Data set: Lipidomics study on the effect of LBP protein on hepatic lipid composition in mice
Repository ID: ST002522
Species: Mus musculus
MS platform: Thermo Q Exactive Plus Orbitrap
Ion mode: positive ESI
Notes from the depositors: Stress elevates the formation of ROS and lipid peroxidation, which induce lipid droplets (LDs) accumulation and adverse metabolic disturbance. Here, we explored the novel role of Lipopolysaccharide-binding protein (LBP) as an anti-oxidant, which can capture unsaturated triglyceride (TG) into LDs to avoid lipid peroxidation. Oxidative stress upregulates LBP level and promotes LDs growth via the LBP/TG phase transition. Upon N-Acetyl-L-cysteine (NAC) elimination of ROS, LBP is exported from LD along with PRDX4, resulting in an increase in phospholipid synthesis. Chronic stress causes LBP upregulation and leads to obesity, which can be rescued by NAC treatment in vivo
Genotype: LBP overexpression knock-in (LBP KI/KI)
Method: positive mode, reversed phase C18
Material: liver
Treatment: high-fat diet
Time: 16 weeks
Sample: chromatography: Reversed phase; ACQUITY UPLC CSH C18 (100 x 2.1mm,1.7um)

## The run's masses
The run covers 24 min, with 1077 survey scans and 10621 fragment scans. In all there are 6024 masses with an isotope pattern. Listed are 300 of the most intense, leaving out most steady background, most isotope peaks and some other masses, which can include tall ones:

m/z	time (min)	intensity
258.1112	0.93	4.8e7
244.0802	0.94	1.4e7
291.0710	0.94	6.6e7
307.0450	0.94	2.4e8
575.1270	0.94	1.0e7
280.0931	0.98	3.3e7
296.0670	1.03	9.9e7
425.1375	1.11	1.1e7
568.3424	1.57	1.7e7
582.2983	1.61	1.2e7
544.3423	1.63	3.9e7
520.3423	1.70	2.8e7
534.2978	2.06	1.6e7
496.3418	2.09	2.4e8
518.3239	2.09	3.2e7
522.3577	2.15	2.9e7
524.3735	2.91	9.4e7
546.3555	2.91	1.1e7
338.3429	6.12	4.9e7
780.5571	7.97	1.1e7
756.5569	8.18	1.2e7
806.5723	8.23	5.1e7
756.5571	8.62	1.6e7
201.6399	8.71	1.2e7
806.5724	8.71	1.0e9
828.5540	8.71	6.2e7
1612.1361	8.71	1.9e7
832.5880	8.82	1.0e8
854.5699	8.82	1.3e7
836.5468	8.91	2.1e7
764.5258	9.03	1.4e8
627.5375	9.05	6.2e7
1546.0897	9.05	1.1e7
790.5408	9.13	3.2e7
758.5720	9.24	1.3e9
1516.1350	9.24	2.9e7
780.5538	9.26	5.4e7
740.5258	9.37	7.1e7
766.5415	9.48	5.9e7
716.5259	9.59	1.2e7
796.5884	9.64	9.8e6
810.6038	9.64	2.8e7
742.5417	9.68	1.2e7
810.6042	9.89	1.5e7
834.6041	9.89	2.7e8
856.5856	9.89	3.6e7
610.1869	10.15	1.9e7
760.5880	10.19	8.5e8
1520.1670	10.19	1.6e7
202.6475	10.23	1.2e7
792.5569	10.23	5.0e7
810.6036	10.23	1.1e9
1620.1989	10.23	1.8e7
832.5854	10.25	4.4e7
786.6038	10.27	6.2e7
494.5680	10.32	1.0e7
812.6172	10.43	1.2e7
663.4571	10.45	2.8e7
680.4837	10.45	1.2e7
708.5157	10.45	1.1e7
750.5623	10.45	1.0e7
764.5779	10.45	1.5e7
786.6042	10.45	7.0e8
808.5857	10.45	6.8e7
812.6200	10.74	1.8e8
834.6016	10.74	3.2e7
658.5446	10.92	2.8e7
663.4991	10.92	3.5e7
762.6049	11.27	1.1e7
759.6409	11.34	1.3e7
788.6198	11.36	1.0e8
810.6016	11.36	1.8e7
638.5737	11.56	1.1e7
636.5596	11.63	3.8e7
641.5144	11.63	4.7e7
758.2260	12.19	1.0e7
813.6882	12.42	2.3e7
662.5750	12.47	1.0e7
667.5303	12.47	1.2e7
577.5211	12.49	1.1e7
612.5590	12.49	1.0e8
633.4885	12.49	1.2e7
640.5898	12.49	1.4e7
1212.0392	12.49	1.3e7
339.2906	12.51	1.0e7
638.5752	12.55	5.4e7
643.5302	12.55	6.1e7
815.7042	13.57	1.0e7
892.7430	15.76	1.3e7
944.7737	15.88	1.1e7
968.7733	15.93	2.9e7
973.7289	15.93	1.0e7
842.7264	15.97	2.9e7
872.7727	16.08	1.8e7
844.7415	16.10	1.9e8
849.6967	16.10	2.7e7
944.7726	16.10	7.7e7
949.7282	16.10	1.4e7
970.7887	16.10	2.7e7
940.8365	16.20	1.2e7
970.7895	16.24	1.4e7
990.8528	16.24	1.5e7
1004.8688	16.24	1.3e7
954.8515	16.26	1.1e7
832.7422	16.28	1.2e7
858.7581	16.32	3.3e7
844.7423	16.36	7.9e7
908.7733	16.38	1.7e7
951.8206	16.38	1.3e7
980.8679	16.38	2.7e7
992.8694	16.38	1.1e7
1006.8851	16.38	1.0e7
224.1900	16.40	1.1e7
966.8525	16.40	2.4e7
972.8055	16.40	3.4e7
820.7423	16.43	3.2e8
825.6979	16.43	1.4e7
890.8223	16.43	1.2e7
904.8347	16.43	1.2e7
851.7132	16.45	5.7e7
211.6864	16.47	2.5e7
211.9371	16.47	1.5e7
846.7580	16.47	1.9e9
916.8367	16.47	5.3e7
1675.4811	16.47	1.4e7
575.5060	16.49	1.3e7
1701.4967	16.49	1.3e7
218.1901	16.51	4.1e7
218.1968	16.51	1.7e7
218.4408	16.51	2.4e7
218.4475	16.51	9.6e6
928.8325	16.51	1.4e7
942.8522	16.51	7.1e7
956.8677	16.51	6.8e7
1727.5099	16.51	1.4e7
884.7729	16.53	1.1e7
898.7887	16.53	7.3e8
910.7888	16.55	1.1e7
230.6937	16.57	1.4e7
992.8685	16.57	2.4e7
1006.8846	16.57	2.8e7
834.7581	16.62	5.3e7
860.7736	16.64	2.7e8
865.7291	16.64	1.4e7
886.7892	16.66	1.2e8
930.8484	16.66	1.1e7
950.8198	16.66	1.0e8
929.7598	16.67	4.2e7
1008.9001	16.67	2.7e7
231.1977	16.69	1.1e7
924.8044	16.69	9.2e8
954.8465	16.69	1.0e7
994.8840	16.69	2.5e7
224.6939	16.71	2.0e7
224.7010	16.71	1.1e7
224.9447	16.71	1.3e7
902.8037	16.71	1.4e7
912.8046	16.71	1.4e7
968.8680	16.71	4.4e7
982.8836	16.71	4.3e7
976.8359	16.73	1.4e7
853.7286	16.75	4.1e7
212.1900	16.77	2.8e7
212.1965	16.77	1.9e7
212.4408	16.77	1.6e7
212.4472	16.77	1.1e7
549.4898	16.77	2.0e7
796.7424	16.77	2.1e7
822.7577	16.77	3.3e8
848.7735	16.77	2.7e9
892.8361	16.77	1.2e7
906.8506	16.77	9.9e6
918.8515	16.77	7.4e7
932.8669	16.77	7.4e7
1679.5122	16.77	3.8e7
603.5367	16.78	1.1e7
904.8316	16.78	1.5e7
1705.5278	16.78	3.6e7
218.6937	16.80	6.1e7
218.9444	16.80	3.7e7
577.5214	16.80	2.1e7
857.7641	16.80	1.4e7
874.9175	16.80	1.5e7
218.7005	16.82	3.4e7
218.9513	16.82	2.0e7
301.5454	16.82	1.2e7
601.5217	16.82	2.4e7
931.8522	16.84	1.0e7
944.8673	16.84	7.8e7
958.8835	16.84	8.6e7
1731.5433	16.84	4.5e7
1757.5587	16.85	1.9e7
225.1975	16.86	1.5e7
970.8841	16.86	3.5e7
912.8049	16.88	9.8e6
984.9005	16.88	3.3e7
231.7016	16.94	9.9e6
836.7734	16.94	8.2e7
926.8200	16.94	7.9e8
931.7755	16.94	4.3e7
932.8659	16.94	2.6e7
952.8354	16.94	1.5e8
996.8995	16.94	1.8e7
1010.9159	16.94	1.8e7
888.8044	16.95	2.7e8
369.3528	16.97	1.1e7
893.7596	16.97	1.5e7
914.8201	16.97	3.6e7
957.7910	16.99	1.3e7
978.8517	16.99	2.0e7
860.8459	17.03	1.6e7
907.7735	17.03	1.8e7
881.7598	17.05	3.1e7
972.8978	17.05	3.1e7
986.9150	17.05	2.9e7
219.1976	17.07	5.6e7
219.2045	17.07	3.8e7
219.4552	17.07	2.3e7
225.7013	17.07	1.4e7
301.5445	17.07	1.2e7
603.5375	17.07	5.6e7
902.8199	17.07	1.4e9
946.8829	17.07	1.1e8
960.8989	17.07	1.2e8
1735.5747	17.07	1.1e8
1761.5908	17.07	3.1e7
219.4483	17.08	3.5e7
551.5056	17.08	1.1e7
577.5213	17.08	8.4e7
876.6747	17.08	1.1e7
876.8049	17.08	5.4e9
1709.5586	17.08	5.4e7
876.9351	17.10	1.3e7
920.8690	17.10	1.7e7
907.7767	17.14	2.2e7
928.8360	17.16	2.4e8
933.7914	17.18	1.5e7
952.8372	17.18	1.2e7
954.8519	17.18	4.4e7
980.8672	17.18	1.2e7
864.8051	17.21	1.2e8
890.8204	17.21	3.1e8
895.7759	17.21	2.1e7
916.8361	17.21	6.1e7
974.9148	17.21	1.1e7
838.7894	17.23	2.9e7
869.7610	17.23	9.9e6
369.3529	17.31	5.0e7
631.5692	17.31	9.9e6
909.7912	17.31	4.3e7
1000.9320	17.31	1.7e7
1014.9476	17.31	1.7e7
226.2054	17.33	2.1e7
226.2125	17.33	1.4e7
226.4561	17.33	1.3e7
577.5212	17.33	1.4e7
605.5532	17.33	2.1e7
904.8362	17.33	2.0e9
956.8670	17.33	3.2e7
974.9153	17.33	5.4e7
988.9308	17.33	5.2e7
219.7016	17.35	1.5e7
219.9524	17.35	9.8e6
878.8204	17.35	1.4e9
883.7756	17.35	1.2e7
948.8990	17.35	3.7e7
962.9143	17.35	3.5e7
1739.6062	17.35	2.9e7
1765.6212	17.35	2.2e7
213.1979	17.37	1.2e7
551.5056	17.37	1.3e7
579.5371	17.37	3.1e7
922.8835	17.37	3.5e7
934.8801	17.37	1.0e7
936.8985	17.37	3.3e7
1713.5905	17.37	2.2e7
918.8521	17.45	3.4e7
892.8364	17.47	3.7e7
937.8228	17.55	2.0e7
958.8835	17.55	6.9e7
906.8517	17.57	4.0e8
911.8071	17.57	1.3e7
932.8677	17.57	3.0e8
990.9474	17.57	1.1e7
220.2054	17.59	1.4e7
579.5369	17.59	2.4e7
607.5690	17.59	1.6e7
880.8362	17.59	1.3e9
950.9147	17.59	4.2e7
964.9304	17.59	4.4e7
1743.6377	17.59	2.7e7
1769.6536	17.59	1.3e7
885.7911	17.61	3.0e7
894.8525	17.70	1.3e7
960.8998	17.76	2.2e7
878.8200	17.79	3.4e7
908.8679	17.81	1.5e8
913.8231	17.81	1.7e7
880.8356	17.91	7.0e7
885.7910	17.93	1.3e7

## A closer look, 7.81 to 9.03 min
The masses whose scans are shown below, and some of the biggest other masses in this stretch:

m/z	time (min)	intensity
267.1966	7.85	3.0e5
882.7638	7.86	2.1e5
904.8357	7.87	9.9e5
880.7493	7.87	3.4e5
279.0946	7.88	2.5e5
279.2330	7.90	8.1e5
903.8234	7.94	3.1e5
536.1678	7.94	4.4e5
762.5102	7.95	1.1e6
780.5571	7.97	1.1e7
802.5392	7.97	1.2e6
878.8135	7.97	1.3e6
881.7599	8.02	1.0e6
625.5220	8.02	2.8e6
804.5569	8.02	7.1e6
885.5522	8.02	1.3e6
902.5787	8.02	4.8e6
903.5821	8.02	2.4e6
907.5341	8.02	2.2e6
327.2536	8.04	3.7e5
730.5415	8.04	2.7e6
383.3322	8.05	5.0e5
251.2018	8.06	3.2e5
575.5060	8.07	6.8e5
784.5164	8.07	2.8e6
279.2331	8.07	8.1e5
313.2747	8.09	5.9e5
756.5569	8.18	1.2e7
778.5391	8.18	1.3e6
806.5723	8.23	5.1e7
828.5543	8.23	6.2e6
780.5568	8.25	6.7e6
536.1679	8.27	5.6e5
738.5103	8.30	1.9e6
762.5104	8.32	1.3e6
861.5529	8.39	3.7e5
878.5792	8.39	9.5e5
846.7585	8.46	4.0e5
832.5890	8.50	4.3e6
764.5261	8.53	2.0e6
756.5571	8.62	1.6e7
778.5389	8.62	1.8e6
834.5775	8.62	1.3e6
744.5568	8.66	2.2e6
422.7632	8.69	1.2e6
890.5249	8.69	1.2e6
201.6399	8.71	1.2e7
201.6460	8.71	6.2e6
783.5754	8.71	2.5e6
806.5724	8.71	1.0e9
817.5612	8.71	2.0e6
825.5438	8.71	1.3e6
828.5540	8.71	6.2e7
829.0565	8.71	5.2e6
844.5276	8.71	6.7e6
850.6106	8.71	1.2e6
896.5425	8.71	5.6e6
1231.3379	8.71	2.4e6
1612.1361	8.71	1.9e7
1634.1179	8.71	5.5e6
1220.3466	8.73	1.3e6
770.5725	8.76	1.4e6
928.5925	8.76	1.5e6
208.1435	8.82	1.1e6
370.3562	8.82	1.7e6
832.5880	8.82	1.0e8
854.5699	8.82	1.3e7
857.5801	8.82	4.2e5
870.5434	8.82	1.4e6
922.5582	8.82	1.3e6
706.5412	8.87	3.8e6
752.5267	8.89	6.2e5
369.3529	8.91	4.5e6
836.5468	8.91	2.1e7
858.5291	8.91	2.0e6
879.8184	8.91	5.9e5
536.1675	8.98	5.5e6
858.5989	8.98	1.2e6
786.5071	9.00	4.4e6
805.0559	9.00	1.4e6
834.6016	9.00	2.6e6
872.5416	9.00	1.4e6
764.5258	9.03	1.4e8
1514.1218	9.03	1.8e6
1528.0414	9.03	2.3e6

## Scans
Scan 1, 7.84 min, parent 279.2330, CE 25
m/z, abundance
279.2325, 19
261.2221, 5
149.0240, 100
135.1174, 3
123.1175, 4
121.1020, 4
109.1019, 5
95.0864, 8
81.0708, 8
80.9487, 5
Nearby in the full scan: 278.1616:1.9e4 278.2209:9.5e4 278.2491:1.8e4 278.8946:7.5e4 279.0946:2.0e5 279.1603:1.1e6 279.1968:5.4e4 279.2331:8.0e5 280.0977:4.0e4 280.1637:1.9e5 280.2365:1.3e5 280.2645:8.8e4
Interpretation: Ion formula C18H31O2+; adduct and structure open. Much of the strong signal is not assigned to this ion. The spectrum may be mixed.

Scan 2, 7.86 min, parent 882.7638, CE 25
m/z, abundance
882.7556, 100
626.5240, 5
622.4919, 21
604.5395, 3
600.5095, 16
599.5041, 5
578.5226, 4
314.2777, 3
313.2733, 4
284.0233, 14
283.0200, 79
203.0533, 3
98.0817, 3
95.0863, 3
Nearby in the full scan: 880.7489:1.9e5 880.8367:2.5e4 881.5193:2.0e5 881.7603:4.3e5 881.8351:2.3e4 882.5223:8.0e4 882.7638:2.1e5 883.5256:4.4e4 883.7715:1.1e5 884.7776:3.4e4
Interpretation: Ion formula C55H102NaO6+; adduct and structure open. What was isolated is the M+1 isotope of that ion.

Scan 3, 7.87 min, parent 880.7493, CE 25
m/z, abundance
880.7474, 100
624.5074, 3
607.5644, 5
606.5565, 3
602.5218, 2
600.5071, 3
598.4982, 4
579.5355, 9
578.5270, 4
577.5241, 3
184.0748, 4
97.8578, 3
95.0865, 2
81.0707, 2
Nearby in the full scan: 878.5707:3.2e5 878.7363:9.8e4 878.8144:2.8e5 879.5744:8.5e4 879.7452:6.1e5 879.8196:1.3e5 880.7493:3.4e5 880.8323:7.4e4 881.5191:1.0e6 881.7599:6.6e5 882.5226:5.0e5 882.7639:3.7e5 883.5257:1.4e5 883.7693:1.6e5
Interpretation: Fragments with one fitting formula: 95.0865 C7H11+, 81.0707 C6H9+. No confident formula. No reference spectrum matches.

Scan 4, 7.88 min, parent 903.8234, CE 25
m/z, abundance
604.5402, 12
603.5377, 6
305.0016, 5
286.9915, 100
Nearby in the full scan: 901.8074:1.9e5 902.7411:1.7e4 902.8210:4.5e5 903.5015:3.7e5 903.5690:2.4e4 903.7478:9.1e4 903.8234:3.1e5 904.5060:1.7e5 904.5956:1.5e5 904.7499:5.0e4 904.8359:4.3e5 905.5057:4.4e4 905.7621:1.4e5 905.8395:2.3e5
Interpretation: Ion formula C57H108NO6+; adduct and structure open. What was isolated is the M+1 isotope of that ion. The spectrum may be mixed.

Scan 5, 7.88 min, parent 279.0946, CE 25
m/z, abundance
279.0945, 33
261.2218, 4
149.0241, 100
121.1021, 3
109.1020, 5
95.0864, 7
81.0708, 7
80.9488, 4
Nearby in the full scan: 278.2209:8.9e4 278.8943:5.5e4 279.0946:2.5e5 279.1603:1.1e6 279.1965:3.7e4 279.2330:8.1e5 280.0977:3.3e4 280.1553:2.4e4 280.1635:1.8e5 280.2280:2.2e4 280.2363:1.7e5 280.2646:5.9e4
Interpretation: Ion formula probably C18H16OP+. The call may need more than this one scan. Much of the strong signal is not assigned to this ion. The spectrum may be mixed.

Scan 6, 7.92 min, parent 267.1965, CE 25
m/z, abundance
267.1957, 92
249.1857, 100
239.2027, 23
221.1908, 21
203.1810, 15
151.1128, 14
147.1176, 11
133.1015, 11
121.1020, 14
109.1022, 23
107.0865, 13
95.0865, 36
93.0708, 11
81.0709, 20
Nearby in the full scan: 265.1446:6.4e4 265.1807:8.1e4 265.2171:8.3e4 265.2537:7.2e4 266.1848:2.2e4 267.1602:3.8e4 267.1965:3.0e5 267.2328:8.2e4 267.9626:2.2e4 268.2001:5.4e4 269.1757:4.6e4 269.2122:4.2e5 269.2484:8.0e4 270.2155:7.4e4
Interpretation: Precursor loses H2O to 249.1857, CO to 239.2027, CH2O2 to 221.1908, CH2O2 + H2O to 203.1810. Fragments with one fitting formula: 151.1128 C10H15O+, 147.1176 C11H15+, 109.1022 C8H13+, 107.0865 C8H11+, 95.0865 C7H11+, 93.0708 C7H9+, 81.0709 C6H9+. No confident formula. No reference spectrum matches.

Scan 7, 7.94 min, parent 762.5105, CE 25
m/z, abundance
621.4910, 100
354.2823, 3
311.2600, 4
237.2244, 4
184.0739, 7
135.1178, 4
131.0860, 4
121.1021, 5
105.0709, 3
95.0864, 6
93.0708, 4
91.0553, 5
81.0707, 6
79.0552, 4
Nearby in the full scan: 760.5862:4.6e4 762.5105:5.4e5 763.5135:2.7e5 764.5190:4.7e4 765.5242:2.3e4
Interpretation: Ion formula C43H73NO8P+; adduct and structure open.

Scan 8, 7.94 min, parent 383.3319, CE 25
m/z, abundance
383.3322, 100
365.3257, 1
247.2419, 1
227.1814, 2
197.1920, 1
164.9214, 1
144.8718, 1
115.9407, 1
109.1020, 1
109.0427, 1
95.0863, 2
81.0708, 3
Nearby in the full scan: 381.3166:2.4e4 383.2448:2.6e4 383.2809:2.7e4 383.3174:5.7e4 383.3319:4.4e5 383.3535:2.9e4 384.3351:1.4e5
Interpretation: Ion formula probably C27H43O+. (p = 0.87).
Possible structures (probability): 0.34 3,5-cholestadien-7-one, CC(C)CCCC(C)C1CCC2C3C(=O)C=C4C=CCCC4(C)C3CCC12C as [M+H]+; 0.11 7-Oxocholesterol, CC(C)CCCC(C)C1CCC2C3C(=O)C=C4CC(O)CCC4(C)C3CCC12C as [M+H-H2O]+; 0.09 CC(C)CCCC(C)C1CCC2C3C(C=O)=C4C=CCCC4(C)C3CCC12C as [M+H]+; 0.46 other
Fragment ions: 383.3322 C27H43O+ precursor; 227.1814 C17H23+; 197.1920 C13H25O+; 109.1020 C8H13+; 95.0863 C7H11+; 81.0708 C6H9+

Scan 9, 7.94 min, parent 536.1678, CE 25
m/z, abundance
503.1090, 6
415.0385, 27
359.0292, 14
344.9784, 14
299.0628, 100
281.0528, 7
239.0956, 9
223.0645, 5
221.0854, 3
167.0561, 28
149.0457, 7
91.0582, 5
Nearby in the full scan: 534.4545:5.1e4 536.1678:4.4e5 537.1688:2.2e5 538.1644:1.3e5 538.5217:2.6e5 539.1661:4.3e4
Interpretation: Likely siloxane background ion. (p = 0.95)

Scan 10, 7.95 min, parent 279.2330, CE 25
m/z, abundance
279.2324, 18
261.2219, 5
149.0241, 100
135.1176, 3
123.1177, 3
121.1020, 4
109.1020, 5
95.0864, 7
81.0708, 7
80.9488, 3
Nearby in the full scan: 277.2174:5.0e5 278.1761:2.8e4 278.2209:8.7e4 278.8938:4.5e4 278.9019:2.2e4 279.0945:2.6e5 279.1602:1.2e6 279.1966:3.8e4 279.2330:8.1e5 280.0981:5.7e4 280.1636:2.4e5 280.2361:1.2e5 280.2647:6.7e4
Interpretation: Ion formula C18H31O2+; adduct and structure open. Much of the strong signal is not assigned to this ion. The spectrum may be mixed.

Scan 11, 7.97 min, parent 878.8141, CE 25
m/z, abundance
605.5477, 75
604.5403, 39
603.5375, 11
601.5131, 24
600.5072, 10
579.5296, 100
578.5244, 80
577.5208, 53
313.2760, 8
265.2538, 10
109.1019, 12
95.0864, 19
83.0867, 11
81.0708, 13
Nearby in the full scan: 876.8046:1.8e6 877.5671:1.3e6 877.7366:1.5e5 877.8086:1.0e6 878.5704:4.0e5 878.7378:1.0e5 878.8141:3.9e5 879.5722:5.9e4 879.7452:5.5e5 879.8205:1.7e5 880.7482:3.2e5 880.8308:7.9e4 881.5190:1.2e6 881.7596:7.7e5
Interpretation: Fragments with one fitting formula: 109.1019 C8H13+, 95.0864 C7H11+, 83.0867 C6H11+, 81.0708 C6H9+. No confident formula. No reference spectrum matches. The spectrum may be mixed.

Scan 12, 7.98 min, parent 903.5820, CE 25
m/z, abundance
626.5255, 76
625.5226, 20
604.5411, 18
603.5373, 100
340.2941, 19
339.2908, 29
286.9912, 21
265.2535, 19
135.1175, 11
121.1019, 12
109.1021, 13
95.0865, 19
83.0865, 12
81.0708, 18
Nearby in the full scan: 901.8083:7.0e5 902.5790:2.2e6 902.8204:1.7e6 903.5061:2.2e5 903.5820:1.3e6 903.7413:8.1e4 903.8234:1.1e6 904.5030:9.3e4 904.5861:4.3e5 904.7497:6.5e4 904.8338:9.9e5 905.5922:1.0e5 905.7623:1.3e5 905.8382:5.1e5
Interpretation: Ion formula probably C47H85NO13P+. What was isolated is the M+1 isotope of that ion. (p = 0.78) The spectrum may be mixed.

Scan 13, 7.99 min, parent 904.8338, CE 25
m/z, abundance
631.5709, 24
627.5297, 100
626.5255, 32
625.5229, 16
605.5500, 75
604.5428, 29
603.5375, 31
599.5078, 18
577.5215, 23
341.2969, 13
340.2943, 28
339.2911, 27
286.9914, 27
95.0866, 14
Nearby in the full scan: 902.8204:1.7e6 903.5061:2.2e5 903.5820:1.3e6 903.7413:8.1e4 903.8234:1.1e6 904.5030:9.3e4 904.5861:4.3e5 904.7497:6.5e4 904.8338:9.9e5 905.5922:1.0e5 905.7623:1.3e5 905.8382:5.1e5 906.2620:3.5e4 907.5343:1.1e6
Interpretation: Ion formula probably C57H110NO6+. This scan alone may not settle the call.

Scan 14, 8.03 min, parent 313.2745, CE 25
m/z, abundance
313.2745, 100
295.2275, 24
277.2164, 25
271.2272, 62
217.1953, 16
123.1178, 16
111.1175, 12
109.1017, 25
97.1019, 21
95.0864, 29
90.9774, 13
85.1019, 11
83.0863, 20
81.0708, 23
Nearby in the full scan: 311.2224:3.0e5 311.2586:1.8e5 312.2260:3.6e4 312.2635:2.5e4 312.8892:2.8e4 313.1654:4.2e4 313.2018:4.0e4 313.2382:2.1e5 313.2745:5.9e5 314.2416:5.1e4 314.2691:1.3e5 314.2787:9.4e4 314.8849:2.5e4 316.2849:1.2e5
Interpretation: Ion formula C19H37O3+; adduct and structure open. (p = 0.99).
Fragment ions: 313.2745 C19H37O3+ precursor; 123.1178 C9H15+; 111.1175 C8H15+; 109.1017 C8H13+; 97.1019 C7H13+; 95.0864 C7H11+; 85.1019 C6H13+; 83.0863 C6H11+; 81.0708 C6H9+

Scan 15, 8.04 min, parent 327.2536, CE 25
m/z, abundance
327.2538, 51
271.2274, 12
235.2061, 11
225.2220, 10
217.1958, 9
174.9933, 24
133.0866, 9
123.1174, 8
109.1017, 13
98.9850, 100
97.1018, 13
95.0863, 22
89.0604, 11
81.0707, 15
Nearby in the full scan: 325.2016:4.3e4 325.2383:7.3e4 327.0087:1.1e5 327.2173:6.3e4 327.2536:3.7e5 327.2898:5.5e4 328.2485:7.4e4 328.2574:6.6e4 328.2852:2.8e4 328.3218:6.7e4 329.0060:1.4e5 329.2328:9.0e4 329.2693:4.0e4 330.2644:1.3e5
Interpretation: Ion formula C19H35O4+; adduct and structure open. This scan alone may not settle the call.

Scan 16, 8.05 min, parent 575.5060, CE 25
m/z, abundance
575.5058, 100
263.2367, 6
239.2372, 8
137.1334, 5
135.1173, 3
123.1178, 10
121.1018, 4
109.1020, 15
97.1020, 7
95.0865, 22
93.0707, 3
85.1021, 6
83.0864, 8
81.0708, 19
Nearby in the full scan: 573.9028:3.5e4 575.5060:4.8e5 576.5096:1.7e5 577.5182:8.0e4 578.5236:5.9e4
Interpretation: Ion formula probably C37H67O4+. The call may need more than this one scan. (p = 0.80).
Fragment ions: 575.5058 C37H67O4+ precursor; 137.1334 C10H17+; 135.1173 C10H15+; 123.1178 C9H15+; 109.1020 C8H13+; 97.1020 C7H13+; 95.0865 C7H11+; 93.0707 C7H9+; 85.1021 C6H13+; 83.0864 C6H11+; 81.0708 C6H9+

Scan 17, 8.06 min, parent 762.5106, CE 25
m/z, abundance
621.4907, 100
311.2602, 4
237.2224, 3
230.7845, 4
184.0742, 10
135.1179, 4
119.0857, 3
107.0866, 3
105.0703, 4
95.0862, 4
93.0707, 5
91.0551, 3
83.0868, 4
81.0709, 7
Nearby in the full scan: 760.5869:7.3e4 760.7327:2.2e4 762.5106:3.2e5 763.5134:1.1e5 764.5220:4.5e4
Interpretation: Ion formula C43H73NO8P+; adduct and structure open.

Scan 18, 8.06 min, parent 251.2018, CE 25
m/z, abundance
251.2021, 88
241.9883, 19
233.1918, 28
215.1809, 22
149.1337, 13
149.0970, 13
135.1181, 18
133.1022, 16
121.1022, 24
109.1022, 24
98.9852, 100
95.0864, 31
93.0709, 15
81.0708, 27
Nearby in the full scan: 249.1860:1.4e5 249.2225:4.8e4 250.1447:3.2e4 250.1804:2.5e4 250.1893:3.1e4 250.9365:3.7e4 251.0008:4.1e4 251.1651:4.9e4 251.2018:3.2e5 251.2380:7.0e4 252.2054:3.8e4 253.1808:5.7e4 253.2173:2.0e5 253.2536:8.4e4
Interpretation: Ion formula C16H27O2+; adduct and structure open. (p = 1.00).
Fragment ions: 251.2021 C16H27O2+ precursor; 233.1918 C16H25O+; 215.1809 C16H23+; 149.1337 C11H17+; 149.0970 C10H13O+; 135.1181 C10H15+; 133.1022 C10H13+; 109.1022 C8H13+; 95.0864 C7H11+; 93.0709 C7H9+; 81.0708 C6H9+

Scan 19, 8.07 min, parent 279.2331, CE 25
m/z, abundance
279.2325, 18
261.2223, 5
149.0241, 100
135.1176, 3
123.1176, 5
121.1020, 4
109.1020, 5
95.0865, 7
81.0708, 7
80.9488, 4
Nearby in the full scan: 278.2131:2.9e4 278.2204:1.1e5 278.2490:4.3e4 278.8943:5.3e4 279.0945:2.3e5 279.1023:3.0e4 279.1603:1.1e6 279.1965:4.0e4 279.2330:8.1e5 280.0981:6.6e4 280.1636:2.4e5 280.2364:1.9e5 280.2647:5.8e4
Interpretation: Ion formula C18H31O2+; adduct and structure open. Much of the strong signal is not assigned to this ion. The spectrum may be mixed.

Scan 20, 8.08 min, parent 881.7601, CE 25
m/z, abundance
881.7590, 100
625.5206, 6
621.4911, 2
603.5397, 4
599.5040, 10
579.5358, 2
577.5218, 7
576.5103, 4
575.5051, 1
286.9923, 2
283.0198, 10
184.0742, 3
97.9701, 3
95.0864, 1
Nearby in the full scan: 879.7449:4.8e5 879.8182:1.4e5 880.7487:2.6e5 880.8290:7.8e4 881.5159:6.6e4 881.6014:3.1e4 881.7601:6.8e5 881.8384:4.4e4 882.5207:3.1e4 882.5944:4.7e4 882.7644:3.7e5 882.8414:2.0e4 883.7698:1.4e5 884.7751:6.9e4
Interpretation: Ion formula probably C55H102NaO6+.
Fragment ions: 881.7590 C55H102NaO6+ precursor; 625.5206 C39H70NaO4+; 603.5397 C39H71O4+; 599.5040 C37H68NaO4+; 579.5358 C35H72NaO4+; 575.5051 C35H68NaO4+; 95.0864 C7H11+

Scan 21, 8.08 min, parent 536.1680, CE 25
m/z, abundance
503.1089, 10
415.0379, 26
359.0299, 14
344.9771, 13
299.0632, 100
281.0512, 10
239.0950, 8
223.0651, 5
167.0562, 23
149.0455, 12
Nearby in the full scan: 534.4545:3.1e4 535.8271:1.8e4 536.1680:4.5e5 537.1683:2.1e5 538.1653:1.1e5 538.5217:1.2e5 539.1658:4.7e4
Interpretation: Likely siloxane background ion. (p = 0.95)

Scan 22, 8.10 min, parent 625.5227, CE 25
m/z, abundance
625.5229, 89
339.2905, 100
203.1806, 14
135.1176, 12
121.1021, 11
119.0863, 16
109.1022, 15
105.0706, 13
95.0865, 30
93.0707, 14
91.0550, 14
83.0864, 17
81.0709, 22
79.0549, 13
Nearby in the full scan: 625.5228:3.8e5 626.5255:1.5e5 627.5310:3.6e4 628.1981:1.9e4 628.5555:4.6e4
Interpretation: Ion formula C41H69O4+; adduct and structure open. (p = 0.98). Class: Glycerolipids.
Fragment ions: 625.5229 C41H69O4+ precursor; 203.1806 C15H23+; 135.1176 C10H15+; 119.0863 C9H11+; 109.1022 C8H13+; 105.0706 C8H9+; 95.0865 C7H11+; 93.0707 C7H9+; 91.0550 C7H7+; 83.0864 C6H11+; 81.0709 C6H9+; 79.0549 C6H7+

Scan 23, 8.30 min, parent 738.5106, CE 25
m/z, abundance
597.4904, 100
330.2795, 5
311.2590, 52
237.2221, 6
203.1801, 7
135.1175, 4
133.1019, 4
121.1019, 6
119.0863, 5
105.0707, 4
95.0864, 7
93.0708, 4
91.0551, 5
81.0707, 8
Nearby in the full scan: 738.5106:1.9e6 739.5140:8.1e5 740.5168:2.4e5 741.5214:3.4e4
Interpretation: Level 3: PE 36:5 | C41H72NO8P | [M+H]+.
Fragment ions: 203.1801 C15H23+; 135.1175 C10H15+; 119.0863 C9H11+; 105.0707 C8H9+; 95.0864 C7H11+; 91.0551 C7H7+; 81.0707 C6H9+

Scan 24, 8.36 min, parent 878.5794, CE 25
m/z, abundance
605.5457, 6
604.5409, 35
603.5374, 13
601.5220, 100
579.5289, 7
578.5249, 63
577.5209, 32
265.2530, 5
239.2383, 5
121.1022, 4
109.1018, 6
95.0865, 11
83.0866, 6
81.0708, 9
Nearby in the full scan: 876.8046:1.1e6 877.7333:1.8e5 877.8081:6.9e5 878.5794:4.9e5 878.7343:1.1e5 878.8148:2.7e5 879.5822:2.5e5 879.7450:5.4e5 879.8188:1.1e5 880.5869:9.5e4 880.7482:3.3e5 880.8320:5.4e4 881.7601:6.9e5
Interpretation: PI 36:3, C45H81O13P, [M+NH4]+; phosphatidylinositol by its class-specific fragments.
Fragment ions: 603.5374 C39H71O4+; 601.5220 C39H69O4+; 239.2383 C16H31O+; 109.1018 C8H13+; 95.0865 C7H11+; 83.0866 C6H11+; 81.0708 C6H9+

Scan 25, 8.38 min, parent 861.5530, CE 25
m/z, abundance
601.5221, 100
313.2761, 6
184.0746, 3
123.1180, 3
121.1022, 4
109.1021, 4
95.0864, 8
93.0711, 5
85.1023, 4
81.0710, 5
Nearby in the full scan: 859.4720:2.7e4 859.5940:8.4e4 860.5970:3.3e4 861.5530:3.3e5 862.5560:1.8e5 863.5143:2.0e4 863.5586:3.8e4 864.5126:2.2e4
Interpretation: Elutes with scan 24, and the two masses fit one molecule, C45H81O13P, as [M+NH4]+ there and [M+H]+ here. That would make the ion C45H82O13P+.
Fragment ions: 601.5221 C39H69O4+; 313.2761 C19H37O3+; 109.1021 C8H13+; 95.0864 C7H11+; 93.0711 C7H9+; 81.0710 C6H9+

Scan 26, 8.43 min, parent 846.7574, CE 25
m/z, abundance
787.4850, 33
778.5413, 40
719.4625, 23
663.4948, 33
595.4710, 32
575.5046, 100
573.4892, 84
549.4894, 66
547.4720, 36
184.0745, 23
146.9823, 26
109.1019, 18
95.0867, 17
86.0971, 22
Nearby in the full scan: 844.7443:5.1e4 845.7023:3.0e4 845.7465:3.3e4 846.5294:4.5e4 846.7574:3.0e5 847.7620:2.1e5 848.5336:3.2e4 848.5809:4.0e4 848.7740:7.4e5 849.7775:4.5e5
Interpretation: Ion formula C53H100NO6+; adduct and structure open.

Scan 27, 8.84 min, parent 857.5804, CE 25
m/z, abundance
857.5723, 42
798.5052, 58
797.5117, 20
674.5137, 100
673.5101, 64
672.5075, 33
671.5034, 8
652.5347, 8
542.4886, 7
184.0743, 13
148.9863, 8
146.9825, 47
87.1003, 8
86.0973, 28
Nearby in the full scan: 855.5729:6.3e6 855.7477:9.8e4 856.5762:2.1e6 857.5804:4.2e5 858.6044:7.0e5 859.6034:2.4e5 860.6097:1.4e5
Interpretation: Fragments with one fitting formula: 86.0973 C5H12N+. No confident formula. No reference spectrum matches.

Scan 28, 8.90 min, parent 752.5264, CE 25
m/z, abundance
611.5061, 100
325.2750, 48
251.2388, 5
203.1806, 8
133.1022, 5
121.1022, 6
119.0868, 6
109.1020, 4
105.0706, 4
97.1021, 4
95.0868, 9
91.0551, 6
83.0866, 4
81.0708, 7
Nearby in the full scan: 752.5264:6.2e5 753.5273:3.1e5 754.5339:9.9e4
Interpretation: phosphatidylethanolamine; PE 37:5; C42H74NO8P; [M+H]+.
Fragment ions: 251.2388 C17H31O+; 203.1806 C15H23+; 133.1022 C10H13+; 119.0868 C9H11+; 109.1020 C8H13+; 105.0706 C8H9+; 97.1021 C7H13+; 95.0868 C7H11+; 91.0551 C7H7+; 81.0708 C6H9+

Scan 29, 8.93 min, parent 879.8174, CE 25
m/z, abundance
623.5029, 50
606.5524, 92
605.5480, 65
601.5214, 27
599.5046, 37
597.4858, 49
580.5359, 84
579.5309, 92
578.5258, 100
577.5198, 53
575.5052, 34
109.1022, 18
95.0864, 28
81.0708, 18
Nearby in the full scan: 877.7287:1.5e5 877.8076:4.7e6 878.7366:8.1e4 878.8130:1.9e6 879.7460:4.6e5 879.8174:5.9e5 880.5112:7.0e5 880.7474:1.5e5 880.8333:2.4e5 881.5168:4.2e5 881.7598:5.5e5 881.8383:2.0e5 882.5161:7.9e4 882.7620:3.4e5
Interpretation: Fragments with one fitting formula: 109.1022 C8H13+, 95.0864 C7H11+, 81.0708 C6H9+. No confident formula. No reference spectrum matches.

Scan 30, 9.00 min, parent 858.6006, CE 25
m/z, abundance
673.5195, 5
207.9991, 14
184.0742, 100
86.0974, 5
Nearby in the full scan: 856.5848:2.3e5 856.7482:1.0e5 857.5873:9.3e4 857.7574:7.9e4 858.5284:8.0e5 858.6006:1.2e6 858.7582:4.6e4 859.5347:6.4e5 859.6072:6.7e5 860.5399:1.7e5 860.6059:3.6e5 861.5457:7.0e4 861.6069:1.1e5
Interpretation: Lipid: PC 42:8 (C50H84NO8P, [M+H]+).
Fragment ions: 184.0742 C5H15NO4P+; 86.0974 C5H12N+

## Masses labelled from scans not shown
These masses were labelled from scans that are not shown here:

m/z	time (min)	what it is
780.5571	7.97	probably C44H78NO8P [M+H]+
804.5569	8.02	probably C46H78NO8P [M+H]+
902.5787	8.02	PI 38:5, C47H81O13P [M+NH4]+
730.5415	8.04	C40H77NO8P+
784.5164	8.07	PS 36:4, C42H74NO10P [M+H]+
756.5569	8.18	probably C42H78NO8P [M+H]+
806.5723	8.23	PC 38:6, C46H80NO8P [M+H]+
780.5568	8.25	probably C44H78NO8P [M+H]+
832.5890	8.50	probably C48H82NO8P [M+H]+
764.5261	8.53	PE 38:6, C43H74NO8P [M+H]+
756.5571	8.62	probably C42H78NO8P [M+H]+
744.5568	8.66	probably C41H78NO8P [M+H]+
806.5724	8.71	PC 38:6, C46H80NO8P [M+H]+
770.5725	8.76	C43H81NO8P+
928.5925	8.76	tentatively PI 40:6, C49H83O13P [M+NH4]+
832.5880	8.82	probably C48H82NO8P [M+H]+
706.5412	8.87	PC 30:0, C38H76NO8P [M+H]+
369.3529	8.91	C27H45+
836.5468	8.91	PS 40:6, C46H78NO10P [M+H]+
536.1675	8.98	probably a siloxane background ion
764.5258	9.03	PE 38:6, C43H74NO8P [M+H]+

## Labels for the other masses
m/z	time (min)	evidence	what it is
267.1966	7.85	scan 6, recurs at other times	unknown (perhaps background, or a peak's tail)
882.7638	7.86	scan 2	perhaps an isotope peak of C55H102NaO6+
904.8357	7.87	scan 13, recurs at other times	tentatively C57H110NO6+ (perhaps background, or a peak's tail)
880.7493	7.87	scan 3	unknown
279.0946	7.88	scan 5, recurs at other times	tentatively C18H16OP+ (the spectrum may be mixed) (perhaps background, or a peak's tail)
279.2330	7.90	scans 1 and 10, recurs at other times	probably C18H31O2+ (the spectrum may be mixed) (perhaps background, or a peak's tail)
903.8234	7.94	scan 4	perhaps an isotope peak of C57H108NO6+
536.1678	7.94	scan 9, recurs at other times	probably a siloxane background ion (perhaps background, or a peak's tail)
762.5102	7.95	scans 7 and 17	probably C43H73NO8P+
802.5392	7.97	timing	probably [M+Na]+ of the molecule that gives 780.5571 (C44H78NO8P)
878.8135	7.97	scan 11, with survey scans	probably an isotope peak of 876.8042
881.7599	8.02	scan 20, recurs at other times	tentatively C55H102NaO6+ (perhaps background, or a peak's tail)
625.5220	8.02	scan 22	C41H69O4+
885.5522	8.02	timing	probably [M+H]+ of the molecule that gives 902.5787 (PI 38:5)
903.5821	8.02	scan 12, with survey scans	probably an isotope peak of 902.5787
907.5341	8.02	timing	probably [M+Na]+ of the molecule that gives 902.5787 (PI 38:5)
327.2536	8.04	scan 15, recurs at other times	probably C19H35O4+ (perhaps background, or a peak's tail)
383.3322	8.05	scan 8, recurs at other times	tentatively C27H43O+ (perhaps background, or a peak's tail)
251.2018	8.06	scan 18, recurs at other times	C16H27O2+ (perhaps background, or a peak's tail)
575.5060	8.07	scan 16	tentatively C37H67O4+
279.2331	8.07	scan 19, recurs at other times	probably C18H31O2+ (the spectrum may be mixed) (perhaps background, or a peak's tail)
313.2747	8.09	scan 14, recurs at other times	C19H37O3+ (perhaps background, or a peak's tail)
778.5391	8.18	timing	probably [M+Na]+ of the molecule that gives 756.5569 (C42H78NO8P)
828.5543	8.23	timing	probably [M+Na]+ of the molecule that gives 806.5723 (PC 38:6)
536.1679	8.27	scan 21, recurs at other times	probably a siloxane background ion (perhaps background, or a peak's tail)
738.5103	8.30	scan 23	PE 36:5, C41H72NO8P [M+H]+
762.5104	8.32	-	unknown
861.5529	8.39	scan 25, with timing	probably [M+H]+ of the molecule that gives 878.5792 (PI 36:3)
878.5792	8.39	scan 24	PI 36:3, C45H81O13P [M+NH4]+
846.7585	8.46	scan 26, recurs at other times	probably C53H100NO6+ (perhaps background, or a peak's tail)
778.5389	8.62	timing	probably [M+Na]+ of the molecule that gives 756.5571 (C42H78NO8P)
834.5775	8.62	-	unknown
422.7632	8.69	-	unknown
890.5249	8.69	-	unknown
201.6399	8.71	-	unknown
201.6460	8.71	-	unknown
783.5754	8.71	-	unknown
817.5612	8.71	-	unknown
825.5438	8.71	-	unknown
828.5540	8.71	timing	probably [M+Na]+ of the molecule that gives 806.5724 (PC 38:6)
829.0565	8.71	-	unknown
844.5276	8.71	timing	probably [M+K]+ of the molecule that gives 806.5724 (PC 38:6)
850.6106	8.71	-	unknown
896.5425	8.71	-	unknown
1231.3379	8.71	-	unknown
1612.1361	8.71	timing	probably [2M+H]+ of the molecule that gives 806.5724 (PC 38:6)
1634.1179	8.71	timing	probably [2M+Na]+ of the molecule that gives 806.5724 (PC 38:6)
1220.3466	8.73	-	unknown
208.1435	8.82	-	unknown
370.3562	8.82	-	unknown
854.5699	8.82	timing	probably [M+Na]+ of the molecule that gives 832.5880 (C48H82NO8P)
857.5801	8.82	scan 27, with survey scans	probably an isotope peak of 854.5699
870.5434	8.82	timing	probably [M+K]+ of the molecule that gives 832.5880 (C48H82NO8P)
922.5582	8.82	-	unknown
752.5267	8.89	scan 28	PE 37:5, C42H74NO8P [M+H]+
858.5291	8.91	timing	probably [M+Na]+ of the molecule that gives 836.5468 (PS 40:6)
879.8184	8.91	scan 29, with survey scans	probably an isotope peak of 876.8038
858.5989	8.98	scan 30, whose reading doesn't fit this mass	unknown
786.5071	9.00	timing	probably [M+Na]+ of the molecule that gives 764.5258 (PE 38:6)
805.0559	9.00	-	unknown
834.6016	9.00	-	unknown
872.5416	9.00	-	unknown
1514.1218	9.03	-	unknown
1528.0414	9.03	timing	probably [2M+H]+ of the molecule that gives 764.5258 (PE 38:6)

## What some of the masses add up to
- At 7.97 min, 2 masses probably come from one molecule, C44H78NO8P: 780.5571 [M+H]+ and 802.5392 [M+Na]+.
- At 8.02 min, 3 masses probably come from one molecule, PI 38:5 (C47H81O13P): 902.5787 [M+NH4]+, 885.5522 [M+H]+ and 907.5341 [M+Na]+.
- At 8.18 min, 2 masses probably come from one molecule, C42H78NO8P: 756.5569 [M+H]+ and 778.5391 [M+Na]+.
- At 8.23 min, 2 masses probably come from one molecule, PC 38:6 (C46H80NO8P): 806.5723 [M+H]+ and 828.5543 [M+Na]+.
- At 8.39 min, 2 masses probably come from one molecule, PI 36:3 (C45H81O13P): 878.5792 [M+NH4]+ and 861.5529 [M+H]+.
- At 8.62 min, 2 masses probably come from one molecule, C42H78NO8P: 756.5571 [M+H]+ and 778.5389 [M+Na]+.
- At 8.71 min, 5 masses probably come from one molecule, PC 38:6 (C46H80NO8P): 806.5724 [M+H]+, 828.5540 [M+Na]+, 844.5276 [M+K]+, 1612.1361 [2M+H]+ and 1634.1179 [2M+Na]+.
- At 8.82 min, 3 masses probably come from one molecule, C48H82NO8P: 832.5880 [M+H]+, 854.5699 [M+Na]+ and 870.5434 [M+K]+.
- At 8.91 min, 2 masses probably come from one molecule, PS 40:6 (C46H78NO10P): 836.5468 [M+H]+ and 858.5291 [M+Na]+.
- At 9.03 min, 3 masses probably come from one molecule, PE 38:6 (C43H74NO8P): 764.5258 [M+H]+, 786.5071 [M+Na]+ and 1528.0414 [2M+H]+.